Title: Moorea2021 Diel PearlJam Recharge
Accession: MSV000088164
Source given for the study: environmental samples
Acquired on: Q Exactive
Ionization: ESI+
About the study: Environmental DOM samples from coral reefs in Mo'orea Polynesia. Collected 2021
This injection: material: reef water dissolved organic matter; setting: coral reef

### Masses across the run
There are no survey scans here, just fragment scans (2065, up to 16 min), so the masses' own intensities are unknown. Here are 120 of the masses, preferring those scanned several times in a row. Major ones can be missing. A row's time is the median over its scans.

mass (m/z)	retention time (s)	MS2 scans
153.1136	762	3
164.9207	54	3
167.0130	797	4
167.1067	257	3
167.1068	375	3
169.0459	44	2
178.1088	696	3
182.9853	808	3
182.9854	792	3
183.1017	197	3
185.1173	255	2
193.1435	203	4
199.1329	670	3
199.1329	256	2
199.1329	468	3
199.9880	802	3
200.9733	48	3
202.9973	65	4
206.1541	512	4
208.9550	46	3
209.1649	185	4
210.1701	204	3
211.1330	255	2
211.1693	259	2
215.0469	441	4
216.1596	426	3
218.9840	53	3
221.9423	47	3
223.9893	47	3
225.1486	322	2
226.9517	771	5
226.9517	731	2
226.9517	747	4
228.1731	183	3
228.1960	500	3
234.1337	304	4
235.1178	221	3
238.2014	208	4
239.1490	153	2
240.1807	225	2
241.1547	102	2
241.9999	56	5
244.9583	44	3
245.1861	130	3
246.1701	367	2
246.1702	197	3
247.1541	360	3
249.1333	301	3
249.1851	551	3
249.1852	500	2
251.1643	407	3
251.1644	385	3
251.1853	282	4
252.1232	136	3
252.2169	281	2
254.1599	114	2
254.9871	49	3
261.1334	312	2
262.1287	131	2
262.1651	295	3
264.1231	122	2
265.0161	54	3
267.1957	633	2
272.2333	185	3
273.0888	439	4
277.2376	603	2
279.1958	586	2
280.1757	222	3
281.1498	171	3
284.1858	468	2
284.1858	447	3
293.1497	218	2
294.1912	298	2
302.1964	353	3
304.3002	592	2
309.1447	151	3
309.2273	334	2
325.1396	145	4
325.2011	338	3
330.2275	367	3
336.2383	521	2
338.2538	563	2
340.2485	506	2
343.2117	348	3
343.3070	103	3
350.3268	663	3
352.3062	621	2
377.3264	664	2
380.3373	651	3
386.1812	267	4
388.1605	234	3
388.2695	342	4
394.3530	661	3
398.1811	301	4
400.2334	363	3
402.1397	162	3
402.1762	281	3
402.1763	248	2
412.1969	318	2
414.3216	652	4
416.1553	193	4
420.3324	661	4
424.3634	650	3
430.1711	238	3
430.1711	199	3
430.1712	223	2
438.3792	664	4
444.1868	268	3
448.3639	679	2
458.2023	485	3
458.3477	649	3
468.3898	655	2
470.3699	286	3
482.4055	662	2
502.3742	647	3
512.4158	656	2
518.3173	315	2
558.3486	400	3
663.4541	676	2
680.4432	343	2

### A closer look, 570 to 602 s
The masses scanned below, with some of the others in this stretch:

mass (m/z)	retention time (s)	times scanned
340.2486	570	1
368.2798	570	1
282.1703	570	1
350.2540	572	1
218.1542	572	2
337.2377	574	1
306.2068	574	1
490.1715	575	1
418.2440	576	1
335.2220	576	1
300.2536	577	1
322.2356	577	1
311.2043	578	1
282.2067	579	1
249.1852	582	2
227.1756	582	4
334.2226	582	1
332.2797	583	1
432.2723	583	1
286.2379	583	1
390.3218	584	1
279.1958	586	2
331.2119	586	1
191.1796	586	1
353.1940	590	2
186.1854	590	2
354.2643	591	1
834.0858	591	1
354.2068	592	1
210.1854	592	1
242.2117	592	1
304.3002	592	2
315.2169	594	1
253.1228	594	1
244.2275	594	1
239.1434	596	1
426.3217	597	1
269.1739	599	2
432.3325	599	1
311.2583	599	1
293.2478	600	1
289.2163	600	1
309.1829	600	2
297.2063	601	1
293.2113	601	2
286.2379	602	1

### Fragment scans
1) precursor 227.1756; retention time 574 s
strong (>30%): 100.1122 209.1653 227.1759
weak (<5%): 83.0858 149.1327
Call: The ion is C12H23N2O2+. (p = 1.00).
Assigned peaks: m/z 83.0858 C6H11+ loss of C6H12N2O2 | m/z 100.1122 C6H14N+ loss of C6H9NO2 | m/z 209.1653 C12H21N2O+ loss of H2O | m/z 227.1759 C12H23N2O2+ precursor

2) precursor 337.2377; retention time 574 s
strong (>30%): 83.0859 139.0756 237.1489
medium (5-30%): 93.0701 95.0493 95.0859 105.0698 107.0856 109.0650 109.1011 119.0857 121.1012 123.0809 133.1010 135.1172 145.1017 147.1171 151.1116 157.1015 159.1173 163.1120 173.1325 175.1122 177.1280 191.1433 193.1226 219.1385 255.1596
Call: The ion is C20H33O4+. (p = 1.00).
Assigned peaks: m/z 83.0859 C6H11+ | m/z 93.0701 C7H9+ | m/z 95.0493 C6H7O+ | m/z 95.0859 C7H11+ | m/z 105.0698 C8H9+ | m/z 107.0856 C8H11+ | m/z 109.0650 C7H9O+ | m/z 109.1011 C8H13+ | m/z 119.0857 C9H11+ | m/z 121.1012 C9H13+ | m/z 123.0809 C8H11O+ | m/z 133.1010 C10H13+ | m/z 135.1172 C10H15+ | m/z 139.0756 C8H11O2+ loss of C12H22O2 | m/z 145.1017 C11H13+ loss of C9H20O4 | m/z 147.1171 C11H15+ loss of C9H18O4 | m/z 151.1116 C10H15O+ loss of C10H18O3 | m/z 157.1015 C12H13+ | m/z 159.1173 C12H15+ loss of C8H18O4 | m/z 163.1120 C11H15O+ loss of C9H18O3 | m/z 173.1325 C13H17+ loss of C7H16O4 | m/z 175.1122 C12H15O+ loss of C8H18O3 | m/z 177.1280 C12H17O+ loss of C8H16O3 | m/z 191.1433 C13H19O+ loss of C7H14O3 | m/z 193.1226 C12H17O2+ loss of C8H16O2 | m/z 219.1385 C14H19O2+ loss of C6H14O2 | m/z 237.1489 C14H21O3+ loss of C6H12O | m/z 255.1596 C14H23O4+ loss of C6H10

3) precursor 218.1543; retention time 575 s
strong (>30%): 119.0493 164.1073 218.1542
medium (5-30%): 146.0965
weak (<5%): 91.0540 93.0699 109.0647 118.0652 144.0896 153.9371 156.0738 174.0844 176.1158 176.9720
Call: Ion C14H20NO+, likely [M+H]+ of C14H19NO; structure open. (p = 0.98). Class: Benzene and substituted derivatives.
Assigned peaks: m/z 118.0652 C8H8N+ loss of C6H12O | m/z 119.0493 C8H7O+ loss of C6H13N | m/z 146.0965 C10H12N+ loss of C4H8O | m/z 164.1073 C10H14NO+ loss of C4H6 | m/z 218.1542 C14H20NO+ precursor

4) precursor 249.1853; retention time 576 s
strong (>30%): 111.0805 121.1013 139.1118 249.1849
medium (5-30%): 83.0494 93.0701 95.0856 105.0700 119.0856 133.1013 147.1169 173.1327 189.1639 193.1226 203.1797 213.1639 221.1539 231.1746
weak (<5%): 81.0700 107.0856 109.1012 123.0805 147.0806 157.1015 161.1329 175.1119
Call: The ion is C16H25O2+. (p = 1.00).
Assigned peaks: m/z 83.0494 C5H7O+ loss of C11H18O | m/z 93.0701 C7H9+ loss of C9H16O2 | m/z 95.0856 C7H11+ loss of C9H14O2 | m/z 105.0700 C8H9+ loss of C8H16O2 | m/z 107.0856 C8H11+ loss of C8H14O2 | m/z 109.1012 C8H13+ loss of C8H12O2 | m/z 111.0805 C7H11O+ loss of C9H14O | m/z 119.0856 C9H11+ loss of C7H14O2 | m/z 121.1013 C9H13+ loss of C7H12O2 | m/z 133.1013 C10H13+ loss of C6H12O2 | m/z 139.1118 C9H15O+ loss of C7H10O | m/z 147.1169 C11H15+ loss of C5H10O2 | m/z 173.1327 C13H17+ loss of C3H8O2 | m/z 189.1639 C14H21+ loss of C2H4O2 | m/z 193.1226 C12H17O2+ loss of C4H8 | m/z 203.1797 C15H23+ loss of CH2O2 | m/z 213.1639 C16H21+ loss of 2 H2O | m/z 221.1539 C14H21O2+ loss of C2H4 | m/z 231.1746 C16H23O+ loss of H2O | m/z 249.1849 C16H25O2+ precursor

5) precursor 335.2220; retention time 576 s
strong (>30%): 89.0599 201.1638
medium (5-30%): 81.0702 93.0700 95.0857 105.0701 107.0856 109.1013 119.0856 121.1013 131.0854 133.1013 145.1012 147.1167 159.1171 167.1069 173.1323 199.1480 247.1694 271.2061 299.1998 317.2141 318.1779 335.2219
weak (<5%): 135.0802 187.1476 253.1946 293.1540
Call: Ion C20H31O4+, likely [M+H]+ of C20H30O4; structure open. (p = 0.94).
Structure candidates for C20H30O4 [M+H]+, most likely first: CC(C)C1(O)C=C2C(=O)CC3C(C)(C(=O)O)CCCC3(C)C2CC1 (8%) | CC1(C(=O)O)CCCC2(C)C3CC4OC(C)(C)C4(O)C=C3CCC12 (4%) | none of these (88%)
Assigned peaks: m/z 81.0702 C6H9+ | m/z 93.0700 C7H9+ | m/z 95.0857 C7H11+ | m/z 105.0701 C8H9+ | m/z 107.0856 C8H11+ | m/z 109.1013 C8H13+ | m/z 119.0856 C9H11+ | m/z 121.1013 C9H13+ | m/z 131.0854 C10H11+ | m/z 133.1013 C10H13+ | m/z 145.1012 C11H13+ loss of C9H18O4 | m/z 147.1167 C11H15+ loss of C9H16O4 | m/z 159.1171 C12H15+ loss of C8H16O4 | m/z 167.1069 C10H15O2+ loss of C10H16O2 | m/z 173.1323 C13H17+ loss of C7H14O4 | m/z 187.1476 C14H19+ loss of C6H12O4 | m/z 199.1480 C15H19+ loss of C5H12O4 | m/z 201.1638 C15H21+ loss of C5H10O4 | m/z 247.1694 C16H23O2+ loss of C4H8O2 | m/z 271.2061 C19H27O+ loss of CH2O2 + H2O | m/z 335.2219 C20H31O4+ precursor

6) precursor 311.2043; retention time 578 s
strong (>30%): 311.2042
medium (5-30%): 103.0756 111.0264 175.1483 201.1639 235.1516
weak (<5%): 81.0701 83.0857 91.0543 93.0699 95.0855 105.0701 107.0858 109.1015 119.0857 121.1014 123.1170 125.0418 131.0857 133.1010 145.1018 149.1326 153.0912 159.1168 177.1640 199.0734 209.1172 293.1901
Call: Level 4: C18H31O2S+.
Assigned peaks: m/z 81.0701 C6H9+ | m/z 83.0857 C6H11+ | m/z 91.0543 C7H7+ | m/z 93.0699 C7H9+ | m/z 95.0855 C7H11+ | m/z 103.0756 C5H11O2+ | m/z 105.0701 C8H9+ | m/z 107.0858 C8H11+ | m/z 109.1015 C8H13+ | m/z 111.0264 C6H7S+ | m/z 119.0857 C9H11+ loss of C9H20O2S | m/z 121.1014 C9H13+ loss of C9H18O2S | m/z 123.1170 C9H15+ loss of C9H16O2S | m/z 125.0418 C7H9S+ loss of C11H22O2 | m/z 131.0857 C10H11+ | m/z 133.1010 C10H13+ loss of C8H18O2S | m/z 145.1018 C11H13+ | m/z 149.1326 C11H17+ loss of C7H14O2S | m/z 153.0912 C9H13O2+ loss of C9H18S | m/z 159.1168 C12H15+ | m/z 175.1483 C13H19+ loss of C5H12O2S | m/z 177.1640 C13H21+ loss of C5H10O2S | m/z 201.1639 C15H21+ | m/z 235.1516 C15H23S+ loss of C3H8O2 | m/z 311.2042 C18H31O2S+ precursor

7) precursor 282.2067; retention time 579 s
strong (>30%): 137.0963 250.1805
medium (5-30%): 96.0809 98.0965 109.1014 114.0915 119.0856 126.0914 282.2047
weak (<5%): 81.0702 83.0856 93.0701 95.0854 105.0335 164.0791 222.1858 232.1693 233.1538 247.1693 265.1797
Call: The ion is C16H28NO3+. (p = 0.99).
Assigned peaks: m/z 96.0809 C6H10N+ loss of C10H18O3 | m/z 98.0965 C6H12N+ loss of C10H16O3 | m/z 109.1014 C8H13+ loss of C8H15NO3 | m/z 114.0915 C6H12NO+ loss of C10H16O2 | m/z 119.0856 C9H11+ loss of C7H17NO3 | m/z 126.0914 C7H12NO+ loss of C9H16O2 | m/z 137.0963 C9H13O+ loss of C7H15NO2 | m/z 250.1805 C15H24NO2+ loss of CH4O | m/z 282.2047 C16H28NO3+ precursor

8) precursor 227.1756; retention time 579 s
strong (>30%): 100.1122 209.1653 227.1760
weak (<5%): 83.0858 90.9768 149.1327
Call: The ion is C12H23N2O2+. (p = 1.00).
Assigned peaks: m/z 83.0858 C6H11+ loss of C6H12N2O2 | m/z 100.1122 C6H14N+ loss of C6H9NO2 | m/z 209.1653 C12H21N2O+ loss of H2O | m/z 227.1760 C12H23N2O2+ precursor

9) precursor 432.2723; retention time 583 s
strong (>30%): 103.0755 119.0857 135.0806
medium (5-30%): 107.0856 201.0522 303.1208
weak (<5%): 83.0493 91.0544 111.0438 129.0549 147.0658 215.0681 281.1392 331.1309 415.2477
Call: The ion is C23H39NNaO5+. Another ion of the same compound would help confirm this. (p = 0.94).
Assigned peaks: m/z 103.0755 C5H11O2+ | m/z 107.0856 C8H11+ | m/z 119.0857 C9H11+ | m/z 135.0806 C9H11O+ | m/z 201.0522 C10H10NaO3+ | m/z 303.1208 C15H20NaO5+ loss of C8H19N

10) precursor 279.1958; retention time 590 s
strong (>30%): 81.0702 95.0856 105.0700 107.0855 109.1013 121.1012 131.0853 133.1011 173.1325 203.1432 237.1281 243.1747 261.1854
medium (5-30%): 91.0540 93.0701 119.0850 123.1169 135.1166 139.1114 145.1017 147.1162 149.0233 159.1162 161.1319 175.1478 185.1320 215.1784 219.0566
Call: Level 3: related to the [M+H-H2O]+ ion of 5-hydroxyculmorin, CC1(C)C(O)CCC2(C)C3C(O)CC2(C)C(O)C31, with +C2H2O (+42.0106 Da). That gives C17H27O3+. Treat the relationship as a lead only.
Assigned peaks: m/z 81.0702 C6H9+ loss of C11H18O3 | m/z 91.0540 C7H7+ loss of C10H20O3 | m/z 93.0701 C7H9+ loss of C10H18O3 | m/z 95.0856 C7H11+ loss of C10H16O3 | m/z 105.0700 C8H9+ loss of C9H18O3 | m/z 107.0855 C8H11+ loss of C9H16O3 | m/z 109.1013 C8H13+ loss of C9H14O3 | m/z 119.0850 C9H11+ loss of C8H16O3 | m/z 121.1012 C9H13+ loss of C8H14O3 | m/z 123.1169 C9H15+ loss of C8H12O3 | m/z 131.0853 C10H11+ loss of C7H16O3 | m/z 133.1011 C10H13+ loss of C7H14O3 | m/z 135.1166 C10H15+ loss of C7H12O3 | m/z 139.1114 C9H15O+ loss of C8H12O2 | m/z 145.1017 C11H13+ loss of C6H14O3 | m/z 147.1162 C11H15+ loss of C6H12O3 | m/z 159.1162 C12H15+ loss of C5H12O3 | m/z 161.1319 C12H17+ loss of C5H10O3 | m/z 173.1325 C13H17+ loss of C4H10O3 | m/z 175.1478 C13H19+ loss of C4H8O3 | m/z 203.1432 C14H19O+ loss of C3H8O2 | m/z 243.1747 C17H23O+ loss of 2 H2O | m/z 261.1854 C17H25O2+ loss of H2O

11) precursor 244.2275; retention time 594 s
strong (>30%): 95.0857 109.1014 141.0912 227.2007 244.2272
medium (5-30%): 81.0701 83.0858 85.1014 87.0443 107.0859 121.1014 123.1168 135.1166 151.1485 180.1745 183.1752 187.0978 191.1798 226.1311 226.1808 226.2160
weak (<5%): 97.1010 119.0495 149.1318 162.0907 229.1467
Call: [M+H]+ of C14H29NO2; a weak lead is N-lauroylethanolamine, CCCCCCCCCCCC(=O)NCCO or something close to it. (p = 0.67).
Assigned peaks: m/z 81.0701 C6H9+ | m/z 83.0858 C6H11+ loss of C8H19NO2 | m/z 85.1014 C6H13+ loss of C8H17NO2 | m/z 87.0443 C4H7O2+ loss of C10H23N | m/z 95.0857 C7H11+ | m/z 97.1010 C7H13+ loss of C7H17NO2 | m/z 107.0859 C8H11+ | m/z 109.1014 C8H13+ | m/z 121.1014 C9H13+ | m/z 123.1168 C9H15+ | m/z 149.1318 C11H17+ | m/z 151.1485 C11H19+ | m/z 180.1745 C12H22N+ | m/z 183.1752 C12H23O+ loss of C2H7NO | m/z 191.1798 C14H23+ loss of 2 H2O + NH3 | m/z 226.2160 C14H28NO+ loss of H2O | m/z 227.2007 C14H27O2+ loss of NH3 | m/z 244.2272 C14H30NO2+ precursor

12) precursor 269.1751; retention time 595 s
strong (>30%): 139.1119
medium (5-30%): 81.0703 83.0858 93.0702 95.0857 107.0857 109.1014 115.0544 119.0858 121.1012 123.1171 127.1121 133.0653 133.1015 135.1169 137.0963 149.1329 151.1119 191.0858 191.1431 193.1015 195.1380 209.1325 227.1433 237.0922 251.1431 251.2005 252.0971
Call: Ion formula probably C15H25O4+. (p = 0.88).
Assigned peaks: m/z 81.0703 C6H9+ loss of C9H16O4 | m/z 83.0858 C6H11+ loss of C9H14O4 | m/z 93.0702 C7H9+ loss of C8H16O4 | m/z 95.0857 C7H11+ loss of C8H14O4 | m/z 107.0857 C8H11+ loss of C7H14O4 | m/z 109.1014 C8H13+ loss of C7H12O4 | m/z 115.0544 C9H7+ | m/z 119.0858 C9H11+ loss of C6H14O4 | m/z 121.1012 C9H13+ loss of C6H12O4 | m/z 123.1171 C9H15+ loss of C6H10O4 | m/z 127.1121 C8H15O+ loss of C7H10O3 | m/z 133.0653 C9H9O+ | m/z 133.1015 C10H13+ loss of C5H12O4 | m/z 135.1169 C10H15+ loss of C5H10O4 | m/z 137.0963 C9H13O+ loss of C6H12O3 | m/z 139.1119 C9H15O+ loss of C6H10O3 | m/z 149.1329 C11H17+ loss of C4H8O4 | m/z 151.1119 C10H15O+ loss of C5H10O3 | m/z 191.1431 C13H19O+ loss of C2H6O3 | m/z 195.1380 C12H19O2+ loss of C3H6O2

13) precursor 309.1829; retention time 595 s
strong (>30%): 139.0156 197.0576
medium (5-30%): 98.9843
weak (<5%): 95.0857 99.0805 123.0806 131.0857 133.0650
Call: Ion formula probably C14H30O5P+. (p = 0.59).
Assigned peaks: m/z 98.9843 H4O4P+ | m/z 139.0156 C3H8O4P+ loss of C11H22O | m/z 197.0576 C6H14O5P+ loss of C8H16

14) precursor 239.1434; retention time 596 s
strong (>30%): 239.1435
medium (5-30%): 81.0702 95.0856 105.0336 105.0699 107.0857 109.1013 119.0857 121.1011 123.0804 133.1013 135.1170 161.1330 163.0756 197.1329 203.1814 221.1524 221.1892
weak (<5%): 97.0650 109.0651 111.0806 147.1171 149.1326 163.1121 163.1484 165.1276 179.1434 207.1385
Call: Ion formula probably C17H19O+. (p = 0.75).
Assigned peaks: m/z 81.0702 C6H9+ loss of C11H10O | m/z 95.0856 C7H11+ loss of C10H8O | m/z 97.0650 C6H9O+ loss of C11H10 | m/z 105.0336 C7H5O+ loss of C10H14 | m/z 105.0699 C8H9+ loss of C9H10O | m/z 107.0857 C8H11+ loss of C9H8O | m/z 109.0651 C7H9O+ loss of C10H10 | m/z 109.1013 C8H13+ loss of C9H6O | m/z 111.0806 C7H11O+ loss of C10H8 | m/z 119.0857 C9H11+ loss of C8H8O | m/z 121.1011 C9H13+ loss of C8H6O | m/z 123.0804 C8H11O+ loss of C9H8 | m/z 133.1013 C10H13+ loss of C7H6O | m/z 135.1170 C10H15+ loss of C7H4O | m/z 147.1171 C11H15+ loss of C6H4O | m/z 163.1121 C11H15O+ loss of C6H4 | m/z 197.1329 C15H17+ loss of C2H2O | m/z 239.1435 C17H19O+ precursor

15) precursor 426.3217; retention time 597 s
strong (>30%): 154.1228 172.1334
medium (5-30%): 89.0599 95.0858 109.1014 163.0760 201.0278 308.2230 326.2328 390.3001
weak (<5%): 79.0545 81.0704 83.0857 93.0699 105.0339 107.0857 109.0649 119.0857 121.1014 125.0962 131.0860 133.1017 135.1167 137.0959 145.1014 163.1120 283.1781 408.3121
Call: The ion is C24H44NO5+. (p = 0.92).
Assigned peaks: m/z 93.0699 C7H9+ | m/z 95.0858 C7H11+ | m/z 107.0857 C8H11+ | m/z 109.1014 C8H13+ | m/z 119.0857 C9H11+ | m/z 121.1014 C9H13+ | m/z 154.1228 C9H16NO+ | m/z 163.0760 C10H11O2+ | m/z 172.1334 C9H18NO2+ | m/z 308.2230 C18H30NO3+ loss of C6H14O2 | m/z 326.2328 C18H32NO4+ loss of C6H12O | m/z 390.3001 C24H40NO3+ loss of 2 H2O | m/z 408.3121 C24H42NO4+ loss of H2O

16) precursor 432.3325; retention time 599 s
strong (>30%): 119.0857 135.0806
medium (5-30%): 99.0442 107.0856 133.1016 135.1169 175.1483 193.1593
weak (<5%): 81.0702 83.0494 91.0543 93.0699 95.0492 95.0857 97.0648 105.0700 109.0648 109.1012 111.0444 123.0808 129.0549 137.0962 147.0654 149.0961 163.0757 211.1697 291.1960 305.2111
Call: Ion formula probably C23H46NO6+. The call may need more than this one scan. (p = 0.54).
Assigned peaks: m/z 81.0702 C6H9+ | m/z 93.0699 C7H9+ | m/z 95.0857 C7H11+ | m/z 99.0442 C5H7O2+ | m/z 107.0856 C8H11+ | m/z 119.0857 C9H11+ | m/z 133.1016 C10H13+ | m/z 135.0806 C9H11O+ | m/z 135.1169 C10H15+ | m/z 175.1483 C13H19+ | m/z 193.1593 C13H21O+ | m/z 211.1697 C13H23O2+

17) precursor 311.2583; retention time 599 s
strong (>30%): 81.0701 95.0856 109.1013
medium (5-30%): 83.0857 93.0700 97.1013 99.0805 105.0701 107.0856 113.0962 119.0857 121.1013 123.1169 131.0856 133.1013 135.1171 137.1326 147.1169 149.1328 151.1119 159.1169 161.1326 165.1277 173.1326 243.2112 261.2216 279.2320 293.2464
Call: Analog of FA 20:2; mass difference +1.9793, +O -CH2. Likely C19H34O3, observed as [M+H]+. The formula is firmer than the structure.
Assigned peaks: m/z 81.0701 C6H9+ | m/z 83.0857 C6H11+ | m/z 93.0700 C7H9+ | m/z 95.0856 C7H11+ | m/z 97.1013 C7H13+ | m/z 99.0805 C6H11O+ | m/z 105.0701 C8H9+ | m/z 107.0856 C8H11+ | m/z 109.1013 C8H13+ | m/z 113.0962 C7H13O+ loss of C12H22O2 | m/z 119.0857 C9H11+ | m/z 121.1013 C9H13+ loss of C10H22O3 | m/z 123.1169 C9H15+ loss of C10H20O3 | m/z 133.1013 C10H13+ | m/z 135.1171 C10H15+ loss of C9H20O3 | m/z 137.1326 C10H17+ loss of C9H18O3 | m/z 147.1169 C11H15+ | m/z 149.1328 C11H17+ loss of C8H18O3 | m/z 151.1119 C10H15O+ loss of C9H20O2 | m/z 161.1326 C12H17+ | m/z 165.1277 C11H17O+ loss of C8H18O2

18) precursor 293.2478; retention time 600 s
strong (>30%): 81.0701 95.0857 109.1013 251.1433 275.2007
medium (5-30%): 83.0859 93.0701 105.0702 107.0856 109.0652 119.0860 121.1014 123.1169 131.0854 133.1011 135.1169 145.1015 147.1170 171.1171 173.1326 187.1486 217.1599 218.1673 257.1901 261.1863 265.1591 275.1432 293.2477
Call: Elutes with scan 17, and together they fit one molecule, C19H34O3, as [M+H]+ there and [M+H-H2O]+ here. So this ion is probably C19H33O2+.
Assigned peaks: m/z 81.0701 C6H9+ | m/z 83.0859 C6H11+ | m/z 93.0701 C7H9+ | m/z 95.0857 C7H11+ loss of C12H22O2 | m/z 105.0702 C8H9+ loss of C11H24O2 | m/z 107.0856 C8H11+ loss of C11H22O2 | m/z 109.0652 C7H9O+ loss of C12H24O | m/z 109.1013 C8H13+ loss of C11H20O2 | m/z 119.0860 C9H11+ loss of C10H22O2 | m/z 121.1014 C9H13+ loss of C10H20O2 | m/z 123.1169 C9H15+ loss of C10H18O2 | m/z 131.0854 C10H11+ | m/z 133.1011 C10H13+ loss of C9H20O2 | m/z 135.1169 C10H15+ loss of C9H18O2 | m/z 145.1015 C11H13+ | m/z 147.1170 C11H15+ loss of C8H18O2 | m/z 218.1673 C15H22O+• | m/z 293.2477 C19H33O2+ precursor

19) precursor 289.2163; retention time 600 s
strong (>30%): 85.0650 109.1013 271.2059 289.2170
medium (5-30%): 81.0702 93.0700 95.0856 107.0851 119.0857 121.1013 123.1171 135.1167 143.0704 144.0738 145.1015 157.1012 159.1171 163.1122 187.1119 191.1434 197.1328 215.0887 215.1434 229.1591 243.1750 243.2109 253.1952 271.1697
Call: The ion is C19H29O2+. (p = 1.00).
Assigned peaks: m/z 81.0702 C6H9+ | m/z 85.0650 C5H9O+ | m/z 93.0700 C7H9+ loss of C12H20O2 | m/z 95.0856 C7H11+ loss of C12H18O2 | m/z 107.0851 C8H11+ loss of C11H18O2 | m/z 109.1013 C8H13+ loss of C11H16O2 | m/z 119.0857 C9H11+ loss of C10H18O2 | m/z 121.1013 C9H13+ loss of C10H16O2 | m/z 123.1171 C9H15+ loss of C10H14O2 | m/z 135.1167 C10H15+ loss of C9H14O2 | m/z 145.1015 C11H13+ loss of C8H16O2 | m/z 157.1012 C12H13+ loss of C7H16O2 | m/z 159.1171 C12H15+ loss of C7H14O2 | m/z 163.1122 C11H15O+ loss of C8H14O | m/z 187.1119 C13H15O+ loss of C6H14O | m/z 191.1434 C13H19O+ loss of C6H10O | m/z 215.1434 C15H19O+ loss of C4H10O | m/z 229.1591 C16H21O+ loss of C3H8O | m/z 243.1750 C17H23O+ loss of C2H6O | m/z 243.2109 C18H27+ loss of CH2O2 | m/z 253.1952 C19H25+ loss of 2 H2O | m/z 271.2059 C19H27O+ loss of H2O | m/z 289.2170 C19H29O2+ precursor

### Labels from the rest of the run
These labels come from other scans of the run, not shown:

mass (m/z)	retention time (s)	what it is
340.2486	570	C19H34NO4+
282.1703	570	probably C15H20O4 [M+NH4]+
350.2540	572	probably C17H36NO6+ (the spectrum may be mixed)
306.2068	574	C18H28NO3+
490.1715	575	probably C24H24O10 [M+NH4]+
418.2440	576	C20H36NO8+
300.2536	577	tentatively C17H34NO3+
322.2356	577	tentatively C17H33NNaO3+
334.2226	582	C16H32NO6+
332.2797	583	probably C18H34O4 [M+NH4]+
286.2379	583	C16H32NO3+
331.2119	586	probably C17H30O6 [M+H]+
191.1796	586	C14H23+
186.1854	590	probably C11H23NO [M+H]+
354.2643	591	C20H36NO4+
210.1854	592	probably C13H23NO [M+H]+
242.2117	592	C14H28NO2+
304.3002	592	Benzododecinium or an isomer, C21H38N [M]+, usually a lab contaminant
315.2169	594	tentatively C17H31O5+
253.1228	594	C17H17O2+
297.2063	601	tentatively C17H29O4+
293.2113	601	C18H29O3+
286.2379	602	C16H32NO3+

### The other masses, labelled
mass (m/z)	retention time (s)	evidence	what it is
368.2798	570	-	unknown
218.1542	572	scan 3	probably C14H19NO [M+H]+
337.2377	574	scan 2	C20H33O4+
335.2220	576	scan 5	probably C20H30O4 [M+H]+
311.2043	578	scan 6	C18H31O2S+
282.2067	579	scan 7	C16H28NO3+
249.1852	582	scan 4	C16H25O2+
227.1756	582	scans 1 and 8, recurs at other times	C12H23N2O2+ (perhaps background, or a peak's tail)
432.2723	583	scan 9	probably C23H39NNaO5+
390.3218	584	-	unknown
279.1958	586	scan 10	C17H27O3+
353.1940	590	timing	probably [M+Na]+ of the molecule that gives 331.2119 (C17H30O6)
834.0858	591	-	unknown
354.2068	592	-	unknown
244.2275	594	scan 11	tentatively N-lauroylethanolamine or an isomer, C14H29NO2 [M+H]+
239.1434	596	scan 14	tentatively C17H19O+
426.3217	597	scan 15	C24H44NO5+
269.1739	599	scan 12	tentatively C15H25O4+
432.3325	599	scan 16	tentatively C23H46NO6+
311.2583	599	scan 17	probably C19H34O3 [M+H]+
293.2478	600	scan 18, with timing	probably [M+H-H2O]+ of the molecule that gives 311.2583 (C19H34O3)
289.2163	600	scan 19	C19H29O2+
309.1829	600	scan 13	tentatively C14H30O5P+

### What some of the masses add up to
- At 586 s, 2 masses probably come from one molecule, C17H30O6: 331.2119 [M+H]+ and 353.1940 [M+Na]+.
- At 599 s, 2 masses probably come from one molecule, C19H34O3: 311.2583 [M+H]+ and 293.2478 [M+H-H2O]+.